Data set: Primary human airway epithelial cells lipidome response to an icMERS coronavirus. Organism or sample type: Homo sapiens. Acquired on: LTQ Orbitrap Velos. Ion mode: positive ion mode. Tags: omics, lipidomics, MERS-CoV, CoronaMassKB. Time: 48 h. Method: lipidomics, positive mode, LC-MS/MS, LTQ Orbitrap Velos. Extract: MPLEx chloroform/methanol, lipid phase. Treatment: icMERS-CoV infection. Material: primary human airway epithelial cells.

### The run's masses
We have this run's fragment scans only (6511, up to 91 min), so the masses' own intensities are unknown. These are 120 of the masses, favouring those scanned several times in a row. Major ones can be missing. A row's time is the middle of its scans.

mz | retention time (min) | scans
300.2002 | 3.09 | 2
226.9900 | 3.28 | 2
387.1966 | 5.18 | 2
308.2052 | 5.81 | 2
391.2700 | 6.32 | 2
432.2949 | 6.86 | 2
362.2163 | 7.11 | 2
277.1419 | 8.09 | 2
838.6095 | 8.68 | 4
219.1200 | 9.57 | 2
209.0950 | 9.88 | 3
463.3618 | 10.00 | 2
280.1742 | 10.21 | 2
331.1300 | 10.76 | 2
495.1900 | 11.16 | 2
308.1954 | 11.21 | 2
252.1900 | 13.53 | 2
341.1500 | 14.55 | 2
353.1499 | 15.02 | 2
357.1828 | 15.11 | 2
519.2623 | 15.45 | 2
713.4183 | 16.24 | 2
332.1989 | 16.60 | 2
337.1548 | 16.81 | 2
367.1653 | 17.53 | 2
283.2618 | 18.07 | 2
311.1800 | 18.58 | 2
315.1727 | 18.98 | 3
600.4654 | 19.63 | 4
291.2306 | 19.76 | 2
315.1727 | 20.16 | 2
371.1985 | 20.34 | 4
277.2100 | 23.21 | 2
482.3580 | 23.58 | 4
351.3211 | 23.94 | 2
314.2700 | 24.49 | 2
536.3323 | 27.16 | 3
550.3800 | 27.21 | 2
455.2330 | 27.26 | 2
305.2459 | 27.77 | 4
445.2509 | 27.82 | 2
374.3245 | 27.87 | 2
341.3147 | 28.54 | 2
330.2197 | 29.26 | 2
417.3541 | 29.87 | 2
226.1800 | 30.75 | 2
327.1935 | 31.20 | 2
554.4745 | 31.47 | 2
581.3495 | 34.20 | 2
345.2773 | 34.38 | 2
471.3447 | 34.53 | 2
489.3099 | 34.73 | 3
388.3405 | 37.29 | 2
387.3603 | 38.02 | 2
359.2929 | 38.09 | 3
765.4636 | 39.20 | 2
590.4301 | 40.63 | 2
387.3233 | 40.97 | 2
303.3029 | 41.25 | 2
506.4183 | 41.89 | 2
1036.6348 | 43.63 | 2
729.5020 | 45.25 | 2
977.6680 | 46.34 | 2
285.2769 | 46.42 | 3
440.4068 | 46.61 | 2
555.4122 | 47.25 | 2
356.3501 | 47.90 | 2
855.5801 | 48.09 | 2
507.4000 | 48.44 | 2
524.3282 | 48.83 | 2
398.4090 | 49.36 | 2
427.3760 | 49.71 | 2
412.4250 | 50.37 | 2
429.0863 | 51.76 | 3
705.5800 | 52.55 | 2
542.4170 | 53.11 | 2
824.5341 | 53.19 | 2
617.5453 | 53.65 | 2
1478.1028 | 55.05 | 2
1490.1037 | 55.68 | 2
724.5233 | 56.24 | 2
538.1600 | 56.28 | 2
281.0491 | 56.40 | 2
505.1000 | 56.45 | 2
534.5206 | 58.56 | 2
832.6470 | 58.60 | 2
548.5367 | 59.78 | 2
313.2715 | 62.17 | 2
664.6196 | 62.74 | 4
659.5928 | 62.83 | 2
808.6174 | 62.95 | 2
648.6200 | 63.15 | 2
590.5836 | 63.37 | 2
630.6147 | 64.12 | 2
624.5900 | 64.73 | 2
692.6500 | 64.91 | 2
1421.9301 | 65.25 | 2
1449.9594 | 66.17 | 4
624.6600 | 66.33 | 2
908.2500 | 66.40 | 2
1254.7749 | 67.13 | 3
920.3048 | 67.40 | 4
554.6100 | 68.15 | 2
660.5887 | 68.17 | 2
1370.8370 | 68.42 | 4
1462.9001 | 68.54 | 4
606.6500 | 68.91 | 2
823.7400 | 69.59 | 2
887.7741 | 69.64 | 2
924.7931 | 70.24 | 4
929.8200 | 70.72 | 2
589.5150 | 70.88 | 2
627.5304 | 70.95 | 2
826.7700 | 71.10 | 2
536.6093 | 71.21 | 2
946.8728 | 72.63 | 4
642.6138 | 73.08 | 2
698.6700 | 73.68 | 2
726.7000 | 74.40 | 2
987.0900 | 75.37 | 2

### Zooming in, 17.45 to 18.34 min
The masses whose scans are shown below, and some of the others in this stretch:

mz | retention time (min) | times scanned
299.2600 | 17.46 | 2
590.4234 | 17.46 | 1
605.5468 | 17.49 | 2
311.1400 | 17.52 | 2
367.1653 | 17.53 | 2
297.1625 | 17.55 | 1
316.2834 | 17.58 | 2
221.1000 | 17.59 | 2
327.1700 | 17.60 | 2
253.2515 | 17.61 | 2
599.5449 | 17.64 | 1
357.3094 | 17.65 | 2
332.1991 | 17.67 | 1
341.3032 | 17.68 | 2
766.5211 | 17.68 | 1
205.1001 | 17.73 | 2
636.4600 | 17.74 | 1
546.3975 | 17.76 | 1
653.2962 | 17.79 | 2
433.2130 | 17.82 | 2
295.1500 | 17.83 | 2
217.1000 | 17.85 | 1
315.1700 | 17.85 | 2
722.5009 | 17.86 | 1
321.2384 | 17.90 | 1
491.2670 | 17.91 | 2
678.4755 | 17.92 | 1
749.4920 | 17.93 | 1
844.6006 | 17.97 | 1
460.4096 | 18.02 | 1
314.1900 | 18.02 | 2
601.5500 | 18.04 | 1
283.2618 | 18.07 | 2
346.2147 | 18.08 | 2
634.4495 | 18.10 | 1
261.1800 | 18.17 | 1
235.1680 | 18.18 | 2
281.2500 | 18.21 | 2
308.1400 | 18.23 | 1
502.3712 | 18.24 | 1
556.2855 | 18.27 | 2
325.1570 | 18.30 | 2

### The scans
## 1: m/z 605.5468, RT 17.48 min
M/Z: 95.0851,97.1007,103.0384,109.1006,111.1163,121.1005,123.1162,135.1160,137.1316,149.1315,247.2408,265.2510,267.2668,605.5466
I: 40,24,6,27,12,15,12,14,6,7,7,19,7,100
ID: Ion formula C39H73O4+; adduct and structure open. Class: Glycerolipids.
Peak assignments:
  605.5466 = C39H73O4+ (precursor)
  267.2668 = C18H35O+
  265.2510 = C18H33O+
  247.2408 = C18H31+
  149.1315 = C11H17+
  137.1316 = C10H17+
  135.1160 = C10H15+
  123.1162 = C9H15+
  121.1005 = C9H13+
  111.1163 = C8H15+
  109.1006 = C8H13+
  103.0384 = C4H7O3+
  97.1007 = C7H13+
  95.0851 = C7H11+

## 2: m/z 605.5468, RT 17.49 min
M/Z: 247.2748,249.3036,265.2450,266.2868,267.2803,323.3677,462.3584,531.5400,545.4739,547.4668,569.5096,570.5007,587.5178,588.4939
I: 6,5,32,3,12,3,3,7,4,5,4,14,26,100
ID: Best ion formula, uncertain: C39H73O4+. Some main peaks are unassigned, so the spectrum may be mixed.

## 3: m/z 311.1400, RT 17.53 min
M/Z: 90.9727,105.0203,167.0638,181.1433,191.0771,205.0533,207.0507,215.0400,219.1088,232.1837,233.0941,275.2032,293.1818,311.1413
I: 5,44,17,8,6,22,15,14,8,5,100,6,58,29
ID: Best ion formula, uncertain: C23H19O+. A better scan would help confirm this.

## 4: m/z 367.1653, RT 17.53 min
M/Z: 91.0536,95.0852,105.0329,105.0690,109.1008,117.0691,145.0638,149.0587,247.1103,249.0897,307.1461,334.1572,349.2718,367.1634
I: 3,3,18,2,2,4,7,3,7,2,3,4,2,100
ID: Best ion formula, uncertain: C21H23N2O4+.
Peak assignments:
  367.1634 = C21H23N2O4+ (precursor)
  249.0897 = C17H13O2+
  247.1103 = C18H15O+
  149.0587 = C9H9O2+
  145.0638 = C10H9O+
  117.0691 = C9H9+
  109.1008 = C8H13+
  105.0690 = C8H9+
  105.0329 = C7H5O+
  95.0852 = C7H11+
  91.0536 = C7H7+

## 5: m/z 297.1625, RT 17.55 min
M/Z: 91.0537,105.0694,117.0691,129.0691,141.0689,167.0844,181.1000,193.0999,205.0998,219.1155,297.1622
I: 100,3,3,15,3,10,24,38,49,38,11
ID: Ion formula C23H21+; adduct and structure open.
Peak assignments:
  297.1622 = C23H21+ (precursor)
  219.1155 = C17H15+ (C6H6 lost)
  205.0998 = C16H13+ (C7H8 lost)
  193.0999 = C15H13+
  181.1000 = C14H13+
  167.0844 = C13H11+
  129.0691 = C10H9+
  91.0537 = C7H7+

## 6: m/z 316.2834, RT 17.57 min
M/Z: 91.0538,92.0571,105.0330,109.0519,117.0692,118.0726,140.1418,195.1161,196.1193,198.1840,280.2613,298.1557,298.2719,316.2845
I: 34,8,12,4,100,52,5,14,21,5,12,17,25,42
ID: Best ion formula, uncertain: C18H38NO3+.
Peak assignments:
  316.2845 = C18H38NO3+ (precursor)
  298.2719 = C18H36NO2+ (H2O lost)
  280.2613 = C18H34NO+ (2 H2O lost)
  198.1840 = C12H24NO+
  140.1418 = C9H18N+
  117.0692 = C9H9+
  91.0538 = C7H7+
Possible structures for C18H37NO3 [M+H]+ (probability):
  Prosopine, CC(O)CCCCCCCCCCC1CCC(O)C(CO)N1, p=34%
  none of these, p=66%

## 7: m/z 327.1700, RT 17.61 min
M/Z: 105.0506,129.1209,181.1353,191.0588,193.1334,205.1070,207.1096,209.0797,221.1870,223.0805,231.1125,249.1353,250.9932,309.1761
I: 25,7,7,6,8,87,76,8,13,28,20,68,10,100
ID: Best ion formula, uncertain: C19H23N2O3+. A better scan would help confirm this. Some main peaks are unassigned, so the spectrum may be mixed.

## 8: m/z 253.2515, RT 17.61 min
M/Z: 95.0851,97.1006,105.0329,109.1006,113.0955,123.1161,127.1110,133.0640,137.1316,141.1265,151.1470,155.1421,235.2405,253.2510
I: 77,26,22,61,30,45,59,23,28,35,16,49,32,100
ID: Ion formula C17H33O+; adduct and structure open.
Peak assignments:
  253.2510 = C17H33O+ (precursor)
  235.2405 = C17H31+ (H2O lost)
  155.1421 = C10H19O+ (C7H14 lost)
  151.1470 = C11H19+
  141.1265 = C9H17O+
  137.1316 = C10H17+
  127.1110 = C8H15O+
  123.1161 = C9H15+
  113.0955 = C7H13O+
  109.1006 = C8H13+
  97.1006 = C7H13+
  95.0851 = C7H11+

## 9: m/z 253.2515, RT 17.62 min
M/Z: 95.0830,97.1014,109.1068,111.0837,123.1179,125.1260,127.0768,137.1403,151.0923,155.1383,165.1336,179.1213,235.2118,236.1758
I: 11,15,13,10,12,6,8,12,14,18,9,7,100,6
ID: Ion formula C17H33O+; adduct and structure open. A better scan would help confirm this. Some main peaks are unassigned, so the spectrum may be mixed.

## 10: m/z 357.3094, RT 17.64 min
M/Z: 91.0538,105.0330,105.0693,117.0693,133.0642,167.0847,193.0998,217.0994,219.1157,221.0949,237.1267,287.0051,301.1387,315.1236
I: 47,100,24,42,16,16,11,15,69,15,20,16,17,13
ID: Low-mass fragments fit 117.0693 C9H9+, 105.0693 C8H9+, 91.0538 C7H7+.

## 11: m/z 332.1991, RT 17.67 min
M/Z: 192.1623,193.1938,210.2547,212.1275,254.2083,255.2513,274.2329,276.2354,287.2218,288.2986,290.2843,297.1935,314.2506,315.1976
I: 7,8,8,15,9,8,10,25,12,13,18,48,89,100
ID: Best ion formula, uncertain: C23H26NO+. Some main peaks are unassigned, so the spectrum may be mixed.

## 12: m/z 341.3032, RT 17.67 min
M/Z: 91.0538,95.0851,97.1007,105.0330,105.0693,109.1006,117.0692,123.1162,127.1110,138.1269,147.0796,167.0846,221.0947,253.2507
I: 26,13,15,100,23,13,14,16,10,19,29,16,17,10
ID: C21H41O3+; most likely C21H40O3 as [M+H]+. No structure assigned.

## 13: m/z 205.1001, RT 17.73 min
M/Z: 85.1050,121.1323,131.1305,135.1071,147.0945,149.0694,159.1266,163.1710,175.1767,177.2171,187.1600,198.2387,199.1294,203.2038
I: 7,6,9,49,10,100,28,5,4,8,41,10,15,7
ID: Best ion formula, uncertain: C16H13+. This ion alone may not settle the call. Some main peaks are unassigned, so the spectrum may be mixed.

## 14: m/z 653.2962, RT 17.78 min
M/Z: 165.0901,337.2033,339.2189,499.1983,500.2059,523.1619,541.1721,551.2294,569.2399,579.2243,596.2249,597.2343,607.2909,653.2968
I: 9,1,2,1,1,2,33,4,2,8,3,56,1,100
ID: Precursor loses C4H8 to 597.2343. Candidate ion formulas, none certain: C42H41N2O5+, score 0.12.

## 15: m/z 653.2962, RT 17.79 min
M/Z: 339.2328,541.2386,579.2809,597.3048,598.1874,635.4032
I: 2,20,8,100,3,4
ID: Candidate ion formulas, none certain: C33H51O9P2+, score 0.14.

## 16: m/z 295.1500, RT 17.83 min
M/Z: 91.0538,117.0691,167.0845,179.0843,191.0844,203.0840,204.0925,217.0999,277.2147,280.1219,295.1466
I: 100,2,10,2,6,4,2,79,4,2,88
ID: Candidate ion formulas, none certain: C20H23S+, score 0.63. Under C20H23S+: fragment formulas: 217.0999 C17H13+, 191.0844 C15H11+, 167.0845 C13H11+, 91.0538 C7H7+.

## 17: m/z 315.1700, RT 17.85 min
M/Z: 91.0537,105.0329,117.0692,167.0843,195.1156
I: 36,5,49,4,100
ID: Ion formula C23H23O+; adduct and structure open.
Peak assignments:
  195.1156 = C15H15+
  117.0692 = C9H9+
  105.0329 = C7H5O+
  91.0537 = C7H7+
Possible structures for C23H22O [M+H]+ (probability):
  1,3,5-triphenylpentan-1-one, O=C(CC(CCc1ccccc1)c1ccccc1)c1ccccc1, p=20%
  none of these, p=80%

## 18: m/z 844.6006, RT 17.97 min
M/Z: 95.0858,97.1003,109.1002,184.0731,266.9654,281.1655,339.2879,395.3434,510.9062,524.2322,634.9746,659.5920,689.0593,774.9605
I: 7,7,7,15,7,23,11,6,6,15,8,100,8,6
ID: [M+H]+ of PS 40:2, C46H86NO10P (rule-based lipid annotation).
Peak assignments:
  659.5920 = C43H79O4+
  339.2879 = C21H39O3+
  109.1002 = C8H13+
  97.1003 = C7H13+
  95.0858 = C7H11+

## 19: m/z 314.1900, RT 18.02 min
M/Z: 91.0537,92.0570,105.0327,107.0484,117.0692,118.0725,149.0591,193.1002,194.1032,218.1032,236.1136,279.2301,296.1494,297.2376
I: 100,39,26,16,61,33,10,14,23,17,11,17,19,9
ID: Low-mass fragments fit 117.0692 C9H9+, 91.0537 C7H7+.

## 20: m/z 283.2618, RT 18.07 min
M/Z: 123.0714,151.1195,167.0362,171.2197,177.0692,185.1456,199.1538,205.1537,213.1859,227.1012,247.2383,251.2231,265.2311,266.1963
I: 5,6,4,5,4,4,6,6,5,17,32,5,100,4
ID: Ion formula C18H35O2+; adduct and structure open. A better scan would help confirm this. Some main peaks are unassigned, so the spectrum may be mixed.

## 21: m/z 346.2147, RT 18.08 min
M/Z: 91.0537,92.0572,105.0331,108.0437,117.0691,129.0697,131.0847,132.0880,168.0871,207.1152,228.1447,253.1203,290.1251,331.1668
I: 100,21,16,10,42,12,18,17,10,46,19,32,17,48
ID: Best ion formula, uncertain: C24H28NO+.
Peak assignments:
  207.1152 = C16H15+
  131.0847 = C10H11+
  129.0697 = C10H9+
  117.0691 = C9H9+
  105.0331 = C7H5O+
  91.0537 = C7H7+

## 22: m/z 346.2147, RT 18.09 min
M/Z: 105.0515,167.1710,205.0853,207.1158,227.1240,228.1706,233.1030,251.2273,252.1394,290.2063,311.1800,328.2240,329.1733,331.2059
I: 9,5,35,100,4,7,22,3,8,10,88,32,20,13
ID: Best ion formula, uncertain: C24H28NO+. A better scan would help confirm this.

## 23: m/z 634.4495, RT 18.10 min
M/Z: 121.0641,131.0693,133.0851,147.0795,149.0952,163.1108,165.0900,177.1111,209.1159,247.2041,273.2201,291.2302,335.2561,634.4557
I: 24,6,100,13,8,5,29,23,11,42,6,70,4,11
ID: [M+NH4]+ of C33H60O10: Nonoxynol-9, CCCCCCCCCc1ccc(OCCOCCOCCOCCOCCOCCOCCOCCOCCO)cc1, or an isomer much like it. Class: Phenol ethers.
Peak assignments:
  634.4557 = C33H64NO10+ (precursor)
  335.2561 = C21H35O3+
  291.2302 = C19H31O2+
  273.2201 = C19H29O+
  247.2041 = C17H27O+
  209.1159 = C12H17O3+
  177.1111 = C8H17O4+
  165.0900 = C10H13O2+
  163.1108 = C11H15O+
  149.0952 = C10H13O+
  147.0795 = C10H11O+
  133.0851 = C6H13O3+
  131.0693 = C6H11O3+
  121.0641 = C8H9O+
Possible structures for C33H60O10 [M+NH4]+ (probability):
  Nonoxynol-9, CCCCCCCCCc1ccc(OCCOCCOCCOCCOCCOCCOCCOCCOCCO)cc1, p=42%
  CCC(C)CC(C)(CC)c1ccc(OCCOCCOCCOCCOCCOCCOCCOCCOCCO)cc1, p=6%
  CCC(C)CCC(CC)c1ccc(OCCOCCOCCOCCOCCOCCOCCOCCOCCO)cc1, p=5%
  CCCCCCC(C)(C)c1ccc(OCCOCCOCCOCCOCCOCCOCCOCCOCCO)cc1, p=4%
  none of these, p=43%

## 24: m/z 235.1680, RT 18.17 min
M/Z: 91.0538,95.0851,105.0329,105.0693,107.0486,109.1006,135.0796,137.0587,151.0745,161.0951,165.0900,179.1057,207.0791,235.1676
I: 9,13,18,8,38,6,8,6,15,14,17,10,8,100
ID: Ion formula C15H23O2+; adduct and structure open.
Peak assignments:
  235.1676 = C15H23O2+ (precursor)
  179.1057 = C11H15O2+ (C4H8 lost)
  165.0900 = C10H13O2+ (C5H10 lost)
  161.0951 = C11H13O+ (C4H10O lost)
  151.0745 = C9H11O2+ (C6H12 lost)
  137.0587 = C8H9O2+ (C7H14 lost)
  135.0796 = C9H11O+
  109.1006 = C8H13+
  107.0486 = C7H7O+
  105.0693 = C8H9+
  105.0329 = C7H5O+
  95.0851 = C7H11+
  91.0538 = C7H7+

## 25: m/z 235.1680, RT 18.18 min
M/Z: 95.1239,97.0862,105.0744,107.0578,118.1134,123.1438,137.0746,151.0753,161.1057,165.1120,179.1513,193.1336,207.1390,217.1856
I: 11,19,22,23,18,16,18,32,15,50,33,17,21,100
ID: Ion formula C15H23O2+; adduct and structure open. A better scan would help confirm this. Some main peaks are unassigned, so the spectrum may be mixed.

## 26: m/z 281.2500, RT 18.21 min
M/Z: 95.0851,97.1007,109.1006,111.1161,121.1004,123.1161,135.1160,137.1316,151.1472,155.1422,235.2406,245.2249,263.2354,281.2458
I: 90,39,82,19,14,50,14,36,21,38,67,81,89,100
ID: Unknown.

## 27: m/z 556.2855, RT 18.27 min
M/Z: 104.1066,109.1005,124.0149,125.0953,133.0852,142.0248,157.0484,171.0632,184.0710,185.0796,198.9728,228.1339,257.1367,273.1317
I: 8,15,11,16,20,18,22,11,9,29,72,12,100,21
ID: Low-mass fragments fit 109.1005 C8H13+, 104.1066 C5H14NO+. Candidate ion formulas, none certain: C29H43NNaO8+, score 0.17; C31H42NO8+, score 0.09.

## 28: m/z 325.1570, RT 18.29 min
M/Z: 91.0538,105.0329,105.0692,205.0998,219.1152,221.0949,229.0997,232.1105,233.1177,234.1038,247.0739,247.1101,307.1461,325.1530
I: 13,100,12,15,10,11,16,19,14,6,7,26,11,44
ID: Best ion formula, uncertain: C24H21O+.
Peak assignments:
  325.1530 = C24H21O+ (precursor)
  307.1461 = C24H19+ (H2O lost)
  247.1101 = C18H15O+ (C6H6 lost)
  229.0997 = C18H13+ (C6H8O lost)
  221.0949 = C16H13O+
  219.1152 = C17H15+
  205.0998 = C16H13+
  105.0692 = C8H9+
  105.0329 = C7H5O+
  91.0538 = C7H7+

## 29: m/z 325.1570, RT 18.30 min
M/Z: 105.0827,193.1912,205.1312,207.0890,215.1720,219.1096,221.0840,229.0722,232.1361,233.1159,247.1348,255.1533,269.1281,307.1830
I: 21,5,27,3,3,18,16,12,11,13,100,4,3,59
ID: Best ion formula, uncertain: C24H21O+. A better scan would help confirm this. Some main peaks are unassigned, so the spectrum may be mixed.

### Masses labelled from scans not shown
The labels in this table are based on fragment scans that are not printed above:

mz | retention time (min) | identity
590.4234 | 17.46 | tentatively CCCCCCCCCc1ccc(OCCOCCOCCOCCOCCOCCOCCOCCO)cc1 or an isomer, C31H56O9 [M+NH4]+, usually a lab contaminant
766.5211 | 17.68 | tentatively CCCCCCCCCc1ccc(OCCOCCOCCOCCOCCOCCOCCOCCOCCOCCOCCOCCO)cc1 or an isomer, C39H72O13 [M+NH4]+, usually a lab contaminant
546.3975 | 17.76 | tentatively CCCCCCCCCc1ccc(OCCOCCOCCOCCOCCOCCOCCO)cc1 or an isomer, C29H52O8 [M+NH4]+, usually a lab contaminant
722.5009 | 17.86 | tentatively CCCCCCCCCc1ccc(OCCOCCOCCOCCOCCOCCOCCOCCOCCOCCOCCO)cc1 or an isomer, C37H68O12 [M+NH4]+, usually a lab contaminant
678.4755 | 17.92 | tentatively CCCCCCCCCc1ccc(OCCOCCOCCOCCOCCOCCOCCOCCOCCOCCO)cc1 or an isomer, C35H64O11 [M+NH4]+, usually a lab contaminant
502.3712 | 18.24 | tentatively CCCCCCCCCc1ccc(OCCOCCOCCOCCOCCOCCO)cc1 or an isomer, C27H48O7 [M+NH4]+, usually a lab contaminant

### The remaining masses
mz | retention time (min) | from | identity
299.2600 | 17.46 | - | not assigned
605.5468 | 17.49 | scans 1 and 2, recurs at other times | C39H73O4+ (perhaps background, or a peak's tail)
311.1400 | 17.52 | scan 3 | tentatively C23H19O+
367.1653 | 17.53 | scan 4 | tentatively C21H23N2O4+
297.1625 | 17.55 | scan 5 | C23H21+
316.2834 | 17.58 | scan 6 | tentatively C18H38NO3+
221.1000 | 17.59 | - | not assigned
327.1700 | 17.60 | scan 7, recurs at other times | tentatively C19H23N2O3+ (the spectrum may be mixed) (perhaps background, or a peak's tail)
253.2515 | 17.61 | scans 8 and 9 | C17H33O+
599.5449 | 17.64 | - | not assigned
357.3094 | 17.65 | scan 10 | not assigned
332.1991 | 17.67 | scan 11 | tentatively C23H26NO+ (the spectrum may be mixed)
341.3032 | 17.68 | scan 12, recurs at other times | probably C21H40O3 [M+H]+ (perhaps background, or a peak's tail)
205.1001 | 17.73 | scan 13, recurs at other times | tentatively C16H13+ (the spectrum may be mixed) (perhaps background, or a peak's tail)
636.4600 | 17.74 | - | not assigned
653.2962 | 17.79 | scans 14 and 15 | not assigned
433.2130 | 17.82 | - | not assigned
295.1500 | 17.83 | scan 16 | not assigned
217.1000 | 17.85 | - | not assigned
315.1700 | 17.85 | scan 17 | C23H23O+
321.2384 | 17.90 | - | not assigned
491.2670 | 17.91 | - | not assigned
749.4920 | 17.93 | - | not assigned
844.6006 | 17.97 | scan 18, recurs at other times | PS 40:2, C46H86NO10P [M+H]+ (perhaps background, or a peak's tail)
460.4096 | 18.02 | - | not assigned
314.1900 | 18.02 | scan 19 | not assigned
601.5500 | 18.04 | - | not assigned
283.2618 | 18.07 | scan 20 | probably C18H35O2+ (the spectrum may be mixed)
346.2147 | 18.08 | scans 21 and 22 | tentatively C24H28NO+
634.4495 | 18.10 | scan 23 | Nonoxynol-9 or an isomer, C33H60O10 [M+NH4]+, usually a lab contaminant
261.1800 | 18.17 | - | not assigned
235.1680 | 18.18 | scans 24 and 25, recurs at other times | C15H23O2+ (perhaps background, or a peak's tail)
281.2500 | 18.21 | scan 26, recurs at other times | not assigned (perhaps background, or a peak's tail)
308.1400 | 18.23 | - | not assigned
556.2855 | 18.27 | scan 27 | not assigned
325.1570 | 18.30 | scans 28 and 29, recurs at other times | tentatively C24H21O+ (perhaps background, or a peak's tail)